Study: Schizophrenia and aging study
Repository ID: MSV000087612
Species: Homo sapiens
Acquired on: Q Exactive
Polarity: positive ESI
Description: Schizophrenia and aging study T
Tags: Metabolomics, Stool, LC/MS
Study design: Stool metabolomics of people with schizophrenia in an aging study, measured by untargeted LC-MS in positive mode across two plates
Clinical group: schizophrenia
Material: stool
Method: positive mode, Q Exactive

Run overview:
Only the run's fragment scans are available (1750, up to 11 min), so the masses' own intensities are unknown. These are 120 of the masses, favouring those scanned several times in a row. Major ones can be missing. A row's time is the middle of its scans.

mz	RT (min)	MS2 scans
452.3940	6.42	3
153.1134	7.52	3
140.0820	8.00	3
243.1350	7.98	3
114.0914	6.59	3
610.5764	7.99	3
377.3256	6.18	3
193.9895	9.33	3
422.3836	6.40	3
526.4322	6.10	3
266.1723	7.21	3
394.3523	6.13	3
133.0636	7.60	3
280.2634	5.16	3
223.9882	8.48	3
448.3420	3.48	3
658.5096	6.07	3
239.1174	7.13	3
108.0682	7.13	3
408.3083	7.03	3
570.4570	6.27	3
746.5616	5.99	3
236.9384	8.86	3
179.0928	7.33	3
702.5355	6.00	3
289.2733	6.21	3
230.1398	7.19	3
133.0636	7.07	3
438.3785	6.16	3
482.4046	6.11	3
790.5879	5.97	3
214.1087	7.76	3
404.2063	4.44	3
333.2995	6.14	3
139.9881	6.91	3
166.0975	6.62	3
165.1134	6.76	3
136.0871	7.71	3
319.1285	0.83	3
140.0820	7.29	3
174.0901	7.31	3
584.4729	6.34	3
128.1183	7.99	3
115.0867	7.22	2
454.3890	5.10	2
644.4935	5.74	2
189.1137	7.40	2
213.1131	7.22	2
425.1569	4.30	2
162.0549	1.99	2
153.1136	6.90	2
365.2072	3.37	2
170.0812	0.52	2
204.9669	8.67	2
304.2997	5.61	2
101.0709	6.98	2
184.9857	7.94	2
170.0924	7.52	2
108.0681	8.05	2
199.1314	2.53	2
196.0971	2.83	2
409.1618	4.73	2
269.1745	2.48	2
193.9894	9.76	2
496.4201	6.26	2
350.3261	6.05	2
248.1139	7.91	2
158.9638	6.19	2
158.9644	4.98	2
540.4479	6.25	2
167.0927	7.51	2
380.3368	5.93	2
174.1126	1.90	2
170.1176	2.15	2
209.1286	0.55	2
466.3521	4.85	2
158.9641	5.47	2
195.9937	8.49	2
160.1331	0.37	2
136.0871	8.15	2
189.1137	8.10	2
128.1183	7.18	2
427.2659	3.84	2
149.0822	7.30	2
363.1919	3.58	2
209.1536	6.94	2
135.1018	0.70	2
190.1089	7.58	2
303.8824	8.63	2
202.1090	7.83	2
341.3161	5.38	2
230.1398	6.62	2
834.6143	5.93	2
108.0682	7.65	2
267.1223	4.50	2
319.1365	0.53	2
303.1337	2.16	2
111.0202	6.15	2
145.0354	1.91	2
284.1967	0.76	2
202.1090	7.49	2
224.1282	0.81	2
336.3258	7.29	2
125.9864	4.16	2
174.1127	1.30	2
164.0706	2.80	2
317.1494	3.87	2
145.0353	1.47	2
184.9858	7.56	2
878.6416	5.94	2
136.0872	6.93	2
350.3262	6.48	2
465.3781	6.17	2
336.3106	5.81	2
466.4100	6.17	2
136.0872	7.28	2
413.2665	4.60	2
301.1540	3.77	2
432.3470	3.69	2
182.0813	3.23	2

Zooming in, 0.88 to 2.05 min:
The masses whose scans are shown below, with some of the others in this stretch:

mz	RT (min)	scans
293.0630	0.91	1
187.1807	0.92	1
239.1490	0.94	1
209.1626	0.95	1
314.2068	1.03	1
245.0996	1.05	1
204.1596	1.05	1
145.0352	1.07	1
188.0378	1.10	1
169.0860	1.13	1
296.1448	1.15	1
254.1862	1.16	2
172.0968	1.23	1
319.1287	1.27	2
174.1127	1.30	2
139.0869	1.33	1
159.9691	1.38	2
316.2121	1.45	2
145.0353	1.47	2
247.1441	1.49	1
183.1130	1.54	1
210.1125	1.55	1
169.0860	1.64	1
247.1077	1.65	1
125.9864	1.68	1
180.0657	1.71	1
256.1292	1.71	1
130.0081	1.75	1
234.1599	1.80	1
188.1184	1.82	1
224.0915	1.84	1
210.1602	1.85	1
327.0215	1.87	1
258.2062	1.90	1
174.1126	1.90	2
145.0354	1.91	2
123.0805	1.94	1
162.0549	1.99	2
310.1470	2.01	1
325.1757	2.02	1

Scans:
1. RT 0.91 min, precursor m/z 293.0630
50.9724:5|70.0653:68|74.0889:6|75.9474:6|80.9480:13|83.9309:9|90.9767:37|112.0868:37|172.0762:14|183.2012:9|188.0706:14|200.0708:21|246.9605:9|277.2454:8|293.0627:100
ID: Fragments with one fitting formula: 112.0868 C5H10N3+, 70.0653 C4H8N+. Possible markers: 70.0653 (proline immonium).

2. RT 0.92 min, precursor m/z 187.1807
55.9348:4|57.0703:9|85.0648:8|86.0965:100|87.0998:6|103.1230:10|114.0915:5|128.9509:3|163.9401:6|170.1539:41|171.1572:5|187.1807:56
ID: Ion C10H23N2O+, likely [M+H]+ of C10H22N2O; structure open.
Possible structures for C10H22N2O [M+H]+ (probability): 0.06 C5:0 Cadaverine, CCCCC(=O)NCCCCCN (in silico); 0.05 N-(5-aminopentyl)-3-methylbutanamide, CC(C)CC(=O)NCCCCCN (in silico); 0.89 something else
Fragment ions: 187.1807 = precursor; 170.1539 = C10H20NO+ (loss of NH3); 114.0915 = C6H12NO+ (loss of C4H11N); 103.1230 = C5H15N2+ (loss of C5H8O); 86.0965 = C5H12N+ (loss of C5H11NO); 85.0648 = C5H9O+ (loss of C5H14N2); 57.0703 = C4H9+ (loss of C6H14N2O)

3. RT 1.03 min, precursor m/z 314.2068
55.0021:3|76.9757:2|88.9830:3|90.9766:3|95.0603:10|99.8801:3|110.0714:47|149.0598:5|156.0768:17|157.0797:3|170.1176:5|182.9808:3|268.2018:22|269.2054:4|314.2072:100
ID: The ion is C15H28N3O4+.
Fragment ions: 314.2072 = precursor; 268.2018 = C14H26N3O2+ (loss of CH2O2); 170.1176 = C9H16NO2+ (loss of C6H12N2O2); 156.0768 = C6H10N3O2+ (loss of C9H18O2); 149.0598 = C9H9O2+; 110.0714 = C5H8N3+; 95.0603 = C5H7N2+

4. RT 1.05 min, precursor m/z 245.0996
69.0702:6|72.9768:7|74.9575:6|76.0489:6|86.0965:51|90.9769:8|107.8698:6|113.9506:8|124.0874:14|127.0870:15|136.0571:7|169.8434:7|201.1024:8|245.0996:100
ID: Fragments with one fitting formula: 127.0870 C6H11N2O+, 124.0874 C6H10N3+, 86.0965 C5H12N+, 69.0702 C5H9+. Possible markers: 86.0965 (leucine or isoleucine immonium).

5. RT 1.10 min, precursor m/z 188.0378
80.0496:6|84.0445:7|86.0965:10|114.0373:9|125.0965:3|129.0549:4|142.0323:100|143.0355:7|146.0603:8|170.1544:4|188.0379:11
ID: Tentatively O=C(O)C1CSC2CCC(=O)N21 (C7H9NO3S, [M+H]+).
Possible structures for C7H9NO3S [M+H]+ (probability): 0.55 O=C(O)C1CSC2CCC(=O)N21; 0.45 something else
Fragment ions: 188.0379 = precursor; 142.0323 = C6H8NOS+ (loss of CH2O2); 129.0549 = C6H9O3+ (loss of CHNS); 114.0373 = C5H8NS+ (loss of C2H2O3); 84.0445 = C4H6NO+ (loss of C3H4O2S); 80.0496 = C5H6N+ (loss of C2H4O3S)

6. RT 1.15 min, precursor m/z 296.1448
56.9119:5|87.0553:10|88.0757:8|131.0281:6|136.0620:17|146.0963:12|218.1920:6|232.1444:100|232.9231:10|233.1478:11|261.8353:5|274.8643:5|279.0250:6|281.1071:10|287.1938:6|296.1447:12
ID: Fragments with one fitting formula: 146.0963 C10H12N+, 136.0620 C5H6N5+, 88.0757 C4H10NO+, 87.0553 C3H7N2O+. Possible markers: 136.0620 (protonated adenine).

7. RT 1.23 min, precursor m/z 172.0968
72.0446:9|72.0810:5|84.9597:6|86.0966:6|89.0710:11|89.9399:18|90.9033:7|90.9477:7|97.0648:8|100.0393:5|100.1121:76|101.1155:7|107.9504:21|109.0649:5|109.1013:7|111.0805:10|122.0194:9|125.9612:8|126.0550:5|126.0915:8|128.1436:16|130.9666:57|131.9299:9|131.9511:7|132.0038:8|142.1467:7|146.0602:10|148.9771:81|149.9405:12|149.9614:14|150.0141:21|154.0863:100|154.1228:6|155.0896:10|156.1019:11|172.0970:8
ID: Ion C8H14NO3+, likely [M+H]+ of C8H13NO3; structure open. Some main peaks are unassigned, so the spectrum may be mixed.

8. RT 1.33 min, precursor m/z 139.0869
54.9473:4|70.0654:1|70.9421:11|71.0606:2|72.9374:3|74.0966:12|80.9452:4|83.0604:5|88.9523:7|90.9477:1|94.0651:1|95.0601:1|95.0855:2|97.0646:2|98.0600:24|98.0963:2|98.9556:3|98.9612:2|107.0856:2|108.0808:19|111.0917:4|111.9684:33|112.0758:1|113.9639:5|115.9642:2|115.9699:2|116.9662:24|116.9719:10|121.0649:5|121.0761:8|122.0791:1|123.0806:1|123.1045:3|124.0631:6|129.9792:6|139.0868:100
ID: Best ion formula, uncertain: C7H11N2O+. This spectrum alone may not be enough to confirm it.

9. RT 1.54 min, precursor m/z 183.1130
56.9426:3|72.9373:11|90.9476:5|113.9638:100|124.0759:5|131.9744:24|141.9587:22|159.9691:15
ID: Reads as inorganic or metal-containing ion.

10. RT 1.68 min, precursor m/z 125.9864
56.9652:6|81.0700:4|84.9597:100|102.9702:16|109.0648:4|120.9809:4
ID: Probably not a sample metabolite as such: calcium adduct ion, CaC3H4NO2+.

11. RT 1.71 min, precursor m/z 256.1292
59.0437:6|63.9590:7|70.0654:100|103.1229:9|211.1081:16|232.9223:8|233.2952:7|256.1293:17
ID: Best ion formula, uncertain: C11H18N3O4+. This scan alone may not settle the call.
Fragment ions: 256.1293 = precursor; 211.1081 = C10H15N2O3+ (loss of CH3NO); 103.1229 = C5H15N2+ (loss of C6H3NO4); 70.0654 = C4H8N+ (loss of C7H10N2O4)

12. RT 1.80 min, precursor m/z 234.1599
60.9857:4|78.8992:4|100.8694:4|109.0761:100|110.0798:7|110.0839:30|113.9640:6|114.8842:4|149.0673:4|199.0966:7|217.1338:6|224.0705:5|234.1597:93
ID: Ion C13H20N3O+, likely [M+H]+ of C13H19N3O; structure open.
Fragment ions: 234.1597 = precursor; 217.1338 = C13H17N2O+ (loss of NH3); 109.0761 = C6H9N2+ (loss of C7H11NO)

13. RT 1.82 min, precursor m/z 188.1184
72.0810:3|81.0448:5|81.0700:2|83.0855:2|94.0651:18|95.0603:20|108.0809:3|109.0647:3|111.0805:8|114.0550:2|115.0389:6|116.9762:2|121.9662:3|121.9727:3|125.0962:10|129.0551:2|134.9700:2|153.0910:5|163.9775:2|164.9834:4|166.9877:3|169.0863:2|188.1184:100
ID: Best ion formula, uncertain: C11H14N3+.

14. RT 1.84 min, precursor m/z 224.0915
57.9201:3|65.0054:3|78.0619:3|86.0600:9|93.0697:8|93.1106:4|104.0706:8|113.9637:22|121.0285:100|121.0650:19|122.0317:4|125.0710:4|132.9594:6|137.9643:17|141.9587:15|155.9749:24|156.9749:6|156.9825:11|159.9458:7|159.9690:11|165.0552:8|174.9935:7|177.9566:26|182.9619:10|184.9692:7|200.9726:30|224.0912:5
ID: Best ion formula, uncertain: C11H14NO4+. Some main peaks are unassigned, so the spectrum may be mixed.

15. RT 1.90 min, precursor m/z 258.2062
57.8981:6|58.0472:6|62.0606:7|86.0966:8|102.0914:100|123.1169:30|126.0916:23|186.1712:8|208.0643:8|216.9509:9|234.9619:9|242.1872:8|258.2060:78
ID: Ion C14H28NO3+, likely [M+H]+ of C14H27NO3; structure open.
Possible structures for C14H27NO3 [M+H]+ (probability): 0.06 CCC(=O)OC1CC(C)(C)N(CCO)C(C)(C)C1 (in silico); 0.06 CCOC(=O)C1CC(C)(C)N(CCO)C(C)(C)C1; 0.88 something else
Fragment ions: 258.2060 = precursor; 126.0916 = C7H12NO+ (loss of C7H16O2); 123.1169 = C9H15+ (loss of C5H13NO3); 102.0914 = C5H12NO+ (loss of C9H16O2); 86.0966 = C5H12N+ (loss of C9H16O3); 62.0606 = C2H8NO+ (loss of C12H20O2)

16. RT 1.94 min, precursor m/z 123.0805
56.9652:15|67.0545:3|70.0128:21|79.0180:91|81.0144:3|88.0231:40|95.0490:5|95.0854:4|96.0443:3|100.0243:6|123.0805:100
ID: Ion C8H11O+, likely [M+H]+ of C8H10O; structure open.
Fragment ions: 123.0805 = precursor; 95.0854 = C7H11+ (loss of CO); 95.0490 = C6H7O+ (loss of C2H4); 79.0180 = C5H3O+ (loss of C3H8)

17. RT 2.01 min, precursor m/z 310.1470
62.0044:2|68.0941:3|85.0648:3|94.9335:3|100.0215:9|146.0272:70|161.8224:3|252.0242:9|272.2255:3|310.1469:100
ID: Tentative formulas, best first: C16H24NO3S+, score 0.55. If right, neutral C16H23NO3S, [M+H]+. Under C16H24NO3S+: fragments: 146.0272 C5H8NO2S+, 100.0215 C4H6NS+, 85.0648 C5H9O+.

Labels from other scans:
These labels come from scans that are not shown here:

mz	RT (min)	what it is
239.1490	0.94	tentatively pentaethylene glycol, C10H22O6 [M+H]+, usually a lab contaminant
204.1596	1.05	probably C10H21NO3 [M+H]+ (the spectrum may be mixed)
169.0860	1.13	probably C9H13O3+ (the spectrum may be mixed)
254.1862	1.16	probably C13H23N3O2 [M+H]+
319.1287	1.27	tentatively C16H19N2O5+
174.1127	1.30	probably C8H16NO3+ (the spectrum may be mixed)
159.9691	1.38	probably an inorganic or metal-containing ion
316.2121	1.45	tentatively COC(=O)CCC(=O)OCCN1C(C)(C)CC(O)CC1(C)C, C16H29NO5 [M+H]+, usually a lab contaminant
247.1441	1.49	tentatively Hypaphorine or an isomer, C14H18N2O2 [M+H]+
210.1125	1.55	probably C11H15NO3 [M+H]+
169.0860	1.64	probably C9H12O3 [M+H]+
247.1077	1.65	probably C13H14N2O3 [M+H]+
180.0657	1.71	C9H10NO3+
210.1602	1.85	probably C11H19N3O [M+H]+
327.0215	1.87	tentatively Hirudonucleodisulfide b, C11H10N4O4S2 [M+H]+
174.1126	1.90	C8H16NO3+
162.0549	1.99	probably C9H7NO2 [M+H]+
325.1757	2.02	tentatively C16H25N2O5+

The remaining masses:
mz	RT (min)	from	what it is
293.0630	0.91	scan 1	unknown
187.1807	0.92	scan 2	probably C10H22N2O [M+H]+
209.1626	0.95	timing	probably [M+Na]+ of the molecule that gives 187.1807 (C10H22N2O)
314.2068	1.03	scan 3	C15H28N3O4+
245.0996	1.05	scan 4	unknown
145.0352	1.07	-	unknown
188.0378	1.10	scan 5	tentatively O=C(O)C1CSC2CCC(=O)N21, C7H9NO3S [M+H]+
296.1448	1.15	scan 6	unknown
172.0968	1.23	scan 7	probably C8H13NO3 [M+H]+ (the spectrum may be mixed)
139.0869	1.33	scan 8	tentatively C7H11N2O+
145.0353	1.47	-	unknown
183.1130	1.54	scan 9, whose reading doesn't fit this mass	unknown
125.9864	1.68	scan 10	probably a calcium adduct ion
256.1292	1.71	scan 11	tentatively C11H18N3O4+
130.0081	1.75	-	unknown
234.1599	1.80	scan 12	probably C13H19N3O [M+H]+
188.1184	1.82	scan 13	tentatively C11H14N3+
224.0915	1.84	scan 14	tentatively C11H14NO4+ (the spectrum may be mixed)
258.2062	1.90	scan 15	probably C14H27NO3 [M+H]+
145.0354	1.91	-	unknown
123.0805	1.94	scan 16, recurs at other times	probably C8H10O [M+H]+ (perhaps background, or a peak's tail)
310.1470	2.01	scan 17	unknown

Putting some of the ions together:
- At 0.92 min, 2 masses probably come from one molecule, C10H22N2O: 187.1807 [M+H]+ and 209.1626 [M+Na]+.